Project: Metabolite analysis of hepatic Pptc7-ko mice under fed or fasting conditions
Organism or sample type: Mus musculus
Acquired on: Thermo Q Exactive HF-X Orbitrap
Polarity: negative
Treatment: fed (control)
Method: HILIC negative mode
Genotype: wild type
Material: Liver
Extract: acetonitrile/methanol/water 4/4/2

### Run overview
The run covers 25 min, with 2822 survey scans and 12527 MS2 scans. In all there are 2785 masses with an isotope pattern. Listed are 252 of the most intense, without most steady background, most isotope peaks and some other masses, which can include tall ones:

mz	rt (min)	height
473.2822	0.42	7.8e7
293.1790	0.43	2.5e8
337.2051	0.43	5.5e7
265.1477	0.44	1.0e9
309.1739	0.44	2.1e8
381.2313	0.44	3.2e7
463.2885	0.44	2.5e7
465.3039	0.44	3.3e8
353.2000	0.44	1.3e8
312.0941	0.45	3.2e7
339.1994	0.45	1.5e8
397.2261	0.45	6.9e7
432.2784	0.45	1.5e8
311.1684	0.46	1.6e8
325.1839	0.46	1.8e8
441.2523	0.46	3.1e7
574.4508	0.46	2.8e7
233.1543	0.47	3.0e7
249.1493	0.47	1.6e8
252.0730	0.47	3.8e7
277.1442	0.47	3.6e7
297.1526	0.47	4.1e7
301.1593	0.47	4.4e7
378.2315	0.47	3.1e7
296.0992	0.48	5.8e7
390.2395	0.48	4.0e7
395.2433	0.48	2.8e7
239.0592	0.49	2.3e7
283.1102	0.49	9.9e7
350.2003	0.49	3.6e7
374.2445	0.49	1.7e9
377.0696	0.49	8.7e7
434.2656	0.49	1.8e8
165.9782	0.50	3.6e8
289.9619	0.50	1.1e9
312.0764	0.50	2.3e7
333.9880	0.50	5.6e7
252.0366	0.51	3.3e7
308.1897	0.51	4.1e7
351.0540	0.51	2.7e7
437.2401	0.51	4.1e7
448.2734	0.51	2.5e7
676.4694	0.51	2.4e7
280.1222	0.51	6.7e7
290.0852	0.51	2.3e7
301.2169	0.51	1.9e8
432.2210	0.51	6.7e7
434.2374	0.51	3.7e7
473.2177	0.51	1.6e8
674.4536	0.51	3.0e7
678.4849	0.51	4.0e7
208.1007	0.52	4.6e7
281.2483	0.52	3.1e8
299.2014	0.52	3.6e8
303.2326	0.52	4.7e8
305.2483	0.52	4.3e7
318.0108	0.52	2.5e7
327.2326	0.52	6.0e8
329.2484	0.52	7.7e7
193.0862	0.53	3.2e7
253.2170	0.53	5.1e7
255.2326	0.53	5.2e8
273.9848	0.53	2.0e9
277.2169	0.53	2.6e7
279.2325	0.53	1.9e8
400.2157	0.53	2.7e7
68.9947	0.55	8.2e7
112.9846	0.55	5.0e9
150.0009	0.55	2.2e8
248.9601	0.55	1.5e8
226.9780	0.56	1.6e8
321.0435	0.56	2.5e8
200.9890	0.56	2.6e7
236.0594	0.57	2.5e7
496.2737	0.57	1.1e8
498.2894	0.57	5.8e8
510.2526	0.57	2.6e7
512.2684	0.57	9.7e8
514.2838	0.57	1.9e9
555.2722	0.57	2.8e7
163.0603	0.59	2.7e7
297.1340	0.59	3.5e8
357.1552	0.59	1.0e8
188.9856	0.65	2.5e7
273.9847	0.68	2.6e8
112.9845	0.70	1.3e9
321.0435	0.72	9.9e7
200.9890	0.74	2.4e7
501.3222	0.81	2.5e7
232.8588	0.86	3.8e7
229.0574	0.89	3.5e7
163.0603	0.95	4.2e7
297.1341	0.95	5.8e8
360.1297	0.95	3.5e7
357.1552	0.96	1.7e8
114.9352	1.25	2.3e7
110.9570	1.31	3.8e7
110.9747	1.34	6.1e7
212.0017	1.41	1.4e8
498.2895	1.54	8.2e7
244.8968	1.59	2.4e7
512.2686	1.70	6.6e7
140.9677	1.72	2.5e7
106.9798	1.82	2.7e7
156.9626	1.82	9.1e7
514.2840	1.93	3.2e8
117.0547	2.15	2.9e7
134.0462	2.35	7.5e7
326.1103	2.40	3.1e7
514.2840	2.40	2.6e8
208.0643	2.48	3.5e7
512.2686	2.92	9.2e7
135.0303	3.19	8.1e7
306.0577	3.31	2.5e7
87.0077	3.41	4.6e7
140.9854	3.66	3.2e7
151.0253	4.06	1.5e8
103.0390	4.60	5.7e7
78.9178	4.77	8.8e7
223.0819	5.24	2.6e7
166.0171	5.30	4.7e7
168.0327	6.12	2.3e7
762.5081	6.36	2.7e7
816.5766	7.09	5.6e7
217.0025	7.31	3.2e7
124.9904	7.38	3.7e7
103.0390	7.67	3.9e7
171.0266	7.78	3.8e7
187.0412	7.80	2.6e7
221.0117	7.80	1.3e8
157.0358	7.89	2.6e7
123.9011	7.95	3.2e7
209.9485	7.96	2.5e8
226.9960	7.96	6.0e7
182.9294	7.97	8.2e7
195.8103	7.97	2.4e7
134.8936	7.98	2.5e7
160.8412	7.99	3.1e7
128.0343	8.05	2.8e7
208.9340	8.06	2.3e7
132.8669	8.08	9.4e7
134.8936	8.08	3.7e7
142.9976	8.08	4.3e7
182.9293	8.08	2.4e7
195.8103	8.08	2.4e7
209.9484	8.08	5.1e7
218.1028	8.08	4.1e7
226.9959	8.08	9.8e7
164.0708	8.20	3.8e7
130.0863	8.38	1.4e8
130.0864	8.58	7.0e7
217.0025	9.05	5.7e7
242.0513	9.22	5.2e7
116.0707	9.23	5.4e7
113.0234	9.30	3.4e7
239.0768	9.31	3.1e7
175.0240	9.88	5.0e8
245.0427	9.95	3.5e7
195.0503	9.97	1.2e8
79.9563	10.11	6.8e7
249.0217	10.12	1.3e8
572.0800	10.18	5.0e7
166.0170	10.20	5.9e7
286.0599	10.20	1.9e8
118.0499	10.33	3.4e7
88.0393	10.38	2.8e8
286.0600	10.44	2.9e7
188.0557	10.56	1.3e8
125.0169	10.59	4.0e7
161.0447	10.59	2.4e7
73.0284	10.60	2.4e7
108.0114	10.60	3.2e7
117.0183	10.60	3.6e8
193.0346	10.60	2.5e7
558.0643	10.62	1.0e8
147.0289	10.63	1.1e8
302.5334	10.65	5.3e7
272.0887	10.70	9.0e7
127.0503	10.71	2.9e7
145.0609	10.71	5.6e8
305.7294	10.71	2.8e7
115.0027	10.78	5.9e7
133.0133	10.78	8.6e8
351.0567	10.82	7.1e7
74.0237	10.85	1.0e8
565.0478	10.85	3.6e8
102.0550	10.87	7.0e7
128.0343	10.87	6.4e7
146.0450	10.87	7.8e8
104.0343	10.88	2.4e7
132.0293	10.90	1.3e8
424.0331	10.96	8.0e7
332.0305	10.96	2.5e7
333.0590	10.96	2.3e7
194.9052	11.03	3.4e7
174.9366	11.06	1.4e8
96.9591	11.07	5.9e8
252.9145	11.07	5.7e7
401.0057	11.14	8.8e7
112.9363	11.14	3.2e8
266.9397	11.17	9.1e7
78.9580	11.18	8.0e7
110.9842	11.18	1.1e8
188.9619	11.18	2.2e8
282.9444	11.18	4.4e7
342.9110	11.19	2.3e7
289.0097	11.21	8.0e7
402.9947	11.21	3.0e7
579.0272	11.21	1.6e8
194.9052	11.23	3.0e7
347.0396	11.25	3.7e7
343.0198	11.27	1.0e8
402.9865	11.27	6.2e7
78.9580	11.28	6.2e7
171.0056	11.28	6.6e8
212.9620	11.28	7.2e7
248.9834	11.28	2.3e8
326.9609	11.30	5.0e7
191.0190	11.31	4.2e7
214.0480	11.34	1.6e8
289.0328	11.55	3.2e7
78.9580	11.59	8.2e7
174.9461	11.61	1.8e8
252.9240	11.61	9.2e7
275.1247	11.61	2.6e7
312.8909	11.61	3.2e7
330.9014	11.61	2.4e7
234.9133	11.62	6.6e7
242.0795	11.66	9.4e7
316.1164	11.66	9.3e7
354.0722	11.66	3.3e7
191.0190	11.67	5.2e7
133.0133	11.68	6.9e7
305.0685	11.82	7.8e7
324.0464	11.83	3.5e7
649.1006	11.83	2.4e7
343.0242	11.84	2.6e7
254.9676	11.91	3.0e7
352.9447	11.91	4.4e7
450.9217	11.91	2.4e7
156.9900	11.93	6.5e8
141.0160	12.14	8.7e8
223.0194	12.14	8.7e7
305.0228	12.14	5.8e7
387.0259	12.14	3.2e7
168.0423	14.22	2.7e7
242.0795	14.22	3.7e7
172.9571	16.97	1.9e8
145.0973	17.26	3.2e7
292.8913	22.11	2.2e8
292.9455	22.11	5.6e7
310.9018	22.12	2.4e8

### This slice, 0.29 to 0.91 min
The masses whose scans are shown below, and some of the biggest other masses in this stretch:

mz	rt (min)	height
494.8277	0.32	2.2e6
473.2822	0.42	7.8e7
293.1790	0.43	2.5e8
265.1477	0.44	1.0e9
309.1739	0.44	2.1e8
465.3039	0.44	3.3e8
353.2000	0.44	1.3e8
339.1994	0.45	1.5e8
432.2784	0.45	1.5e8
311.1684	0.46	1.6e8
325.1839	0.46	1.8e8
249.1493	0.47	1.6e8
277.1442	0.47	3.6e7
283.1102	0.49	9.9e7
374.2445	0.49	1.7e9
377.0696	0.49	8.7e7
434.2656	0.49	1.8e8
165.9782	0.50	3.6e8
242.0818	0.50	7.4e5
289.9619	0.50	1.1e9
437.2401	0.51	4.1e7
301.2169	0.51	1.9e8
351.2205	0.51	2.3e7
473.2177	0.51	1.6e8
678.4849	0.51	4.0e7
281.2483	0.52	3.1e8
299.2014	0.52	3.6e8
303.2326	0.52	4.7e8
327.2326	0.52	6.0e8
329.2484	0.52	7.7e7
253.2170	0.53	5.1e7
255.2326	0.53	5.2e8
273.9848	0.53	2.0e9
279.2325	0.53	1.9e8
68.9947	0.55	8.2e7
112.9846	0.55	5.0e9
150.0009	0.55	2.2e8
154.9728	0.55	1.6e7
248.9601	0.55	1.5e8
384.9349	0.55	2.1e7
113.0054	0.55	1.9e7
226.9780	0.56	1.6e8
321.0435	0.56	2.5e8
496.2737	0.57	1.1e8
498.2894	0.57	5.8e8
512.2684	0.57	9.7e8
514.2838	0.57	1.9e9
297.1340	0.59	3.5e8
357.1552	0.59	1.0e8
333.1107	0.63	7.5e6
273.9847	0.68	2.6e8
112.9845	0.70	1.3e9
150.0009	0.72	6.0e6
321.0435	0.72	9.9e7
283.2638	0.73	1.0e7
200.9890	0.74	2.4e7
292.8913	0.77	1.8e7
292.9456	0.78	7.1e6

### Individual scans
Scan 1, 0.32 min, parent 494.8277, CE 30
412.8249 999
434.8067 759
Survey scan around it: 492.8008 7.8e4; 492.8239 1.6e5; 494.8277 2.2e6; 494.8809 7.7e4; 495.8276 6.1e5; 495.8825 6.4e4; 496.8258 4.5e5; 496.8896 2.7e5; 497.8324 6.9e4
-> Reads as inorganic or metal-containing ion. Estimated probability 0.80.

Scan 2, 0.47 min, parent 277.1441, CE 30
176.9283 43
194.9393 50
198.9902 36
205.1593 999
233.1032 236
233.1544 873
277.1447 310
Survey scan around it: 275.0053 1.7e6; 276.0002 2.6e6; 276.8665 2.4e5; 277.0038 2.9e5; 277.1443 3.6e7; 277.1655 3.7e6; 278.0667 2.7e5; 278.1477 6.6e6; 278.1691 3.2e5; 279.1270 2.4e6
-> C16H21O4-; most likely C16H22O4 as [M-H]-. No structure assigned. Estimated probability 0.70.
Peak assignments: 205.1593 C14H21O- (loss of C2O3); 233.1544 C15H21O2- (loss of CO2); 277.1447 precursor
Chance of each structure for C16H22O4 [M-H]-: 8% CC1(C)CCCC2(C)C3C(=CCC12)C(=O)OC3OC=O; 5% Octyl hydrogen phthalate, CCCCCCCCOC(=O)c1ccccc1C(=O)O; 3% CC1=C(C(=O)C(=O)O)C(C)(C=O)CC2CC(C)(C)CC12; 84% something else

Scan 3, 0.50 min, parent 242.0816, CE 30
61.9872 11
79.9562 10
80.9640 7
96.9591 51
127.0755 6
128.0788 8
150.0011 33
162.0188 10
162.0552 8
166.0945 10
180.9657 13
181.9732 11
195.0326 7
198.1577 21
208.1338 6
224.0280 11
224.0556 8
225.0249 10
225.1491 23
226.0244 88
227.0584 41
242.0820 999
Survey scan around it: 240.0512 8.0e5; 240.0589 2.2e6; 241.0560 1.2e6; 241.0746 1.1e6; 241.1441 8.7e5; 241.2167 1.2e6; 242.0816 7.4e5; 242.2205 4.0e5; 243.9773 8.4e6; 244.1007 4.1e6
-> Ion formula C14H12NO3-; adduct and structure open. A better scan would help confirm this.

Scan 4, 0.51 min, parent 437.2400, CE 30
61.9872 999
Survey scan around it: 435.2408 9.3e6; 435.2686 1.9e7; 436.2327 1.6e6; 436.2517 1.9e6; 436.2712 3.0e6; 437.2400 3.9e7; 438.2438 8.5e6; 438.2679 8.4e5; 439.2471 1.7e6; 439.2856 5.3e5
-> Candidate ion formulas, none certain: C21H33N4O6-, score 0.17. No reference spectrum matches.

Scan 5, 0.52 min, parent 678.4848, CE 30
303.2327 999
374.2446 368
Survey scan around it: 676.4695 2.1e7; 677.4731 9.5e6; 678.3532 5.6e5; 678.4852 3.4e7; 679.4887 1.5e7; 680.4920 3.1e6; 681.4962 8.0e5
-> Ion formula probably C39H69NO6P-. Another ion of the same compound would help confirm this. Estimated probability 0.58.
Peak assignments: 303.2327 C20H31O2-; 374.2446 C19H37NO4P-

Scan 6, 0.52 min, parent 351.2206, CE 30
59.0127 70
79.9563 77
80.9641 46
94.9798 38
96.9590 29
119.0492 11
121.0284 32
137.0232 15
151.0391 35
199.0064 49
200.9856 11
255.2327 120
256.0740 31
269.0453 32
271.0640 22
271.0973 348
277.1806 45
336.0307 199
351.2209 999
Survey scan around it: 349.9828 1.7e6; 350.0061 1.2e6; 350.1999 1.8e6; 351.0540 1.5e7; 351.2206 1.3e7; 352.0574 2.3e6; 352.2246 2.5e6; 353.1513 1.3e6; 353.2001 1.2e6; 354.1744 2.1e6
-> Ion formula probably C17H35O5S-. Another ion of the same compound would help confirm this. The spectrum may be mixed.

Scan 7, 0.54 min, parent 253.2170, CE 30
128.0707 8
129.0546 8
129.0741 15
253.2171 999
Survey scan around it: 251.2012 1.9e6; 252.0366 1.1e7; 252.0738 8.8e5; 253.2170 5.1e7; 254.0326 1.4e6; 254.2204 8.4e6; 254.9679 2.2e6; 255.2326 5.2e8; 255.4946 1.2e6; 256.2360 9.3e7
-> Ion formula C16H29O2-; adduct and structure open.

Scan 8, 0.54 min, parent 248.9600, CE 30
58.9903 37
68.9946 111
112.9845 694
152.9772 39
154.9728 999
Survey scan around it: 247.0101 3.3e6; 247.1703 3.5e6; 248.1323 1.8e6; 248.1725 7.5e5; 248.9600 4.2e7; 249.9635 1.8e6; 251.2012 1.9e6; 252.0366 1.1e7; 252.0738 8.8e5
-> Reads as inorganic or metal-containing ion. Estimated probability 0.80.

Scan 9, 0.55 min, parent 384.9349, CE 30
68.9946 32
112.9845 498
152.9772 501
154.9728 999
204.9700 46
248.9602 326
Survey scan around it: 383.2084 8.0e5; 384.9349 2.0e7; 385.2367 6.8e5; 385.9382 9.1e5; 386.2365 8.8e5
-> Reads as inorganic or metal-containing ion. Estimated probability 0.80.

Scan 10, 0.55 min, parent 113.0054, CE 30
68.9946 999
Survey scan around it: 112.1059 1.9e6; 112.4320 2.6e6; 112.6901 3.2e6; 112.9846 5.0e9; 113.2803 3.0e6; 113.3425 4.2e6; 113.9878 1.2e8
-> Reads as multiply charged ion. Another ion of the same compound would help confirm this. Estimated probability 0.90. The spectrum may be mixed.

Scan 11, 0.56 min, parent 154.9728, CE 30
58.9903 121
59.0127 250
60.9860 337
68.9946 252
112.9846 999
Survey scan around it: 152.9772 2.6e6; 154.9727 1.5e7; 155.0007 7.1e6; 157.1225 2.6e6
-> Likely salt cluster ion: C2H5O4NaK-. Estimated probability 0.97.

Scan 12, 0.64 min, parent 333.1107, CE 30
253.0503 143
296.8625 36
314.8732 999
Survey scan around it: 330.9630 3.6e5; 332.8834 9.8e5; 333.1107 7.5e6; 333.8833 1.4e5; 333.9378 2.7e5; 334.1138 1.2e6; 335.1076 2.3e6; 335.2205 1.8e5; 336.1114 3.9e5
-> Ion formula C15H22ClO6-; adduct and structure open. Another ion of the same compound would help confirm this. Some main peaks are unassigned, so the spectrum may be mixed.

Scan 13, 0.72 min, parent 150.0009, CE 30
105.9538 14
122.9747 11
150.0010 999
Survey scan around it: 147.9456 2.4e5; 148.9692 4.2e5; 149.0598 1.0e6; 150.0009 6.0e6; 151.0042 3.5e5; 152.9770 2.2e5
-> Ion formula C7H4NOS-; adduct and structure open. Possibly formed in the source.

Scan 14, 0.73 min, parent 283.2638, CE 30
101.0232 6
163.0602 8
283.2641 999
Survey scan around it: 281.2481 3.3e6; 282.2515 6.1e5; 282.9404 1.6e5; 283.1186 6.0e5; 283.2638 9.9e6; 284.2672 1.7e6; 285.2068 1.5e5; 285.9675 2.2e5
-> Ion formula probably C18H35O2-.

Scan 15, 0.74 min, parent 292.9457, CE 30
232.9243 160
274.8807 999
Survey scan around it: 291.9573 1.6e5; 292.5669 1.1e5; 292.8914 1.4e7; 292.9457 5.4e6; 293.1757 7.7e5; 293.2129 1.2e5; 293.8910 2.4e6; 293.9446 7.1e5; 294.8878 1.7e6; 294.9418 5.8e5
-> Reads as inorganic or metal-containing ion. Estimated probability 0.80. The spectrum may be mixed.

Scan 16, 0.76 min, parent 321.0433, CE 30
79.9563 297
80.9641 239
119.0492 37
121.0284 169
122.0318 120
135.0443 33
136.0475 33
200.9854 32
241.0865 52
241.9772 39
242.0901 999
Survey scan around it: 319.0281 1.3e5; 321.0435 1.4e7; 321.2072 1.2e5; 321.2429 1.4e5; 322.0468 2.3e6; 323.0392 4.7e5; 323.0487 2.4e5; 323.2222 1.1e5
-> C15H13O6S-; most likely C15H14O6S as [M-H]-. No structure assigned. Some main peaks are unassigned, so the spectrum may be mixed.

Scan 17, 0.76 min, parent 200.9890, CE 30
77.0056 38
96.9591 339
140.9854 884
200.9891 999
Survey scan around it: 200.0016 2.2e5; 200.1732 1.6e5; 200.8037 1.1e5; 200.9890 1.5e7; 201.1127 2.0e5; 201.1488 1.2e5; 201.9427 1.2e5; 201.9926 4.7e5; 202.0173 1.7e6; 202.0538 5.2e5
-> Reads as inorganic or metal-containing ion. Estimated probability 0.80.

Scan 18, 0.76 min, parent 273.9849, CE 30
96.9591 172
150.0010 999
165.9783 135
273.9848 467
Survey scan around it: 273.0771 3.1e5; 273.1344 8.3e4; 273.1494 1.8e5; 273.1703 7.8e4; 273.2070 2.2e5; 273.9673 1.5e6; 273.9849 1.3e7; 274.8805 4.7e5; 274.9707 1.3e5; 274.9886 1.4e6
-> Ion formula probably C9H8NO5S2-. Estimated probability 0.73.
Peak assignments: 96.9591 HO4S-; 150.0010 C7H4NOS-; 273.9848 precursor

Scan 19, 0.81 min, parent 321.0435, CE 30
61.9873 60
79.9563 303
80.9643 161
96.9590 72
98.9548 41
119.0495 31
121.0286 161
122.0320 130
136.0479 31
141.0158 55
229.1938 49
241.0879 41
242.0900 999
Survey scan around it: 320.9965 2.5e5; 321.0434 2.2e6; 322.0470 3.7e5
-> C15H13O6S-; most likely C15H14O6S as [M-H]-. No structure assigned. Some main peaks are unassigned, so the spectrum may be mixed.

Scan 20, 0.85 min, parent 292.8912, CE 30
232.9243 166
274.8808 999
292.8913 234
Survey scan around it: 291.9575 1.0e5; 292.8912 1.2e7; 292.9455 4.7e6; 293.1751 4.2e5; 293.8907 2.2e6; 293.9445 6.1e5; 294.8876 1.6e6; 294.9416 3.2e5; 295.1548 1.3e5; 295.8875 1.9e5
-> Reads as inorganic or metal-containing ion. A better scan would help confirm this. Estimated probability 0.78.

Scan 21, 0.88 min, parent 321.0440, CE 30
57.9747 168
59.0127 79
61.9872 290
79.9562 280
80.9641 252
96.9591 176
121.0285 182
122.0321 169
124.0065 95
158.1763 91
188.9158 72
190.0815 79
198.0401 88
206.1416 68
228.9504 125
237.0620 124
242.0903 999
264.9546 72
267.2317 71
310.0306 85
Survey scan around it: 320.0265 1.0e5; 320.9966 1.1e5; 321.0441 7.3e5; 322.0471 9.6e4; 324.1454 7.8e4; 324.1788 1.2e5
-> Ion formula probably C15H13O6S-. A better scan would help confirm this. Some main peaks are unassigned, so the spectrum may be mixed.

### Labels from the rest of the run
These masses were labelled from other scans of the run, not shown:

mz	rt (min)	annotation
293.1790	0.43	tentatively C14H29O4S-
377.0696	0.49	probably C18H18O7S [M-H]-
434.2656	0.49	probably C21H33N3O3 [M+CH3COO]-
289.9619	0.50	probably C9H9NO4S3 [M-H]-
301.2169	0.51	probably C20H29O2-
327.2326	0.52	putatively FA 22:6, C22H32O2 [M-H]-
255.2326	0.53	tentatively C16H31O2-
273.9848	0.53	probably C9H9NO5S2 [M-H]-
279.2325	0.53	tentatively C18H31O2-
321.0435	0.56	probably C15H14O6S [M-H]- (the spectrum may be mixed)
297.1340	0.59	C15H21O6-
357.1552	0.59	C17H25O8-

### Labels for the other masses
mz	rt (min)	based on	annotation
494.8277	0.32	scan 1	probably an inorganic or metal-containing ion
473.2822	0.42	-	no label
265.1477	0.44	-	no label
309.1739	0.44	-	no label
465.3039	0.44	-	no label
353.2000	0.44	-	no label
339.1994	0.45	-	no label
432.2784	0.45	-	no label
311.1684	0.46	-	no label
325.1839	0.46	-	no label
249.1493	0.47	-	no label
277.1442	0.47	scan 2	probably C16H22O4 [M-H]-
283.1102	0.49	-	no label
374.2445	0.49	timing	probably [M-H]- of the molecule that gives 434.2656 (C21H33N3O3)
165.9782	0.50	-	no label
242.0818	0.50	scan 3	probably C14H12NO3-
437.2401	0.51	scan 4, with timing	probably [M+NO3]- of the molecule that gives 434.2656 (C21H33N3O3)
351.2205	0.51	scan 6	tentatively C17H35O5S- (the spectrum may be mixed)
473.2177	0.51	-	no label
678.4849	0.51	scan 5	tentatively C39H69NO6P-
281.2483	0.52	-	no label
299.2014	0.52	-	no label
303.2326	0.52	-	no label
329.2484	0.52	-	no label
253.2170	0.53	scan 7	probably C16H29O2-
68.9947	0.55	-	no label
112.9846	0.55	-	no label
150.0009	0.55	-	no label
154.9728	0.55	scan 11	probably a salt cluster ion
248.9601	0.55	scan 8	probably an inorganic or metal-containing ion
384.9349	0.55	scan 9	probably an inorganic or metal-containing ion
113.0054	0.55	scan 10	probably a multiply charged ion
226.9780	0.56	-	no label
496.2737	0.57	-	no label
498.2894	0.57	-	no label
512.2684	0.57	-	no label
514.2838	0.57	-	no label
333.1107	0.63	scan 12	probably C15H22ClO6- (the spectrum may be mixed)
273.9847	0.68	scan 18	tentatively C9H8NO5S2-
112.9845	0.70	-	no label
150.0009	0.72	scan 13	probably C7H4NOS-
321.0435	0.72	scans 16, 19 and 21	probably C15H14O6S [M-H]- (the spectrum may be mixed)
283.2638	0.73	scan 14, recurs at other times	tentatively C18H35O2- (perhaps background, or a peak's tail)
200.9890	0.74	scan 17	probably an inorganic or metal-containing ion
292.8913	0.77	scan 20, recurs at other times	probably an inorganic or metal-containing ion (perhaps background, or a peak's tail)
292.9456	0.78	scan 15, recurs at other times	probably an inorganic or metal-containing ion (perhaps background, or a peak's tail)

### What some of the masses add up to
- At 0.49 min, 3 masses probably come from one molecule, C21H33N3O3: 434.2656 [M+CH3COO]-, 374.2445 [M-H]- and 437.2401 [M+NO3]-.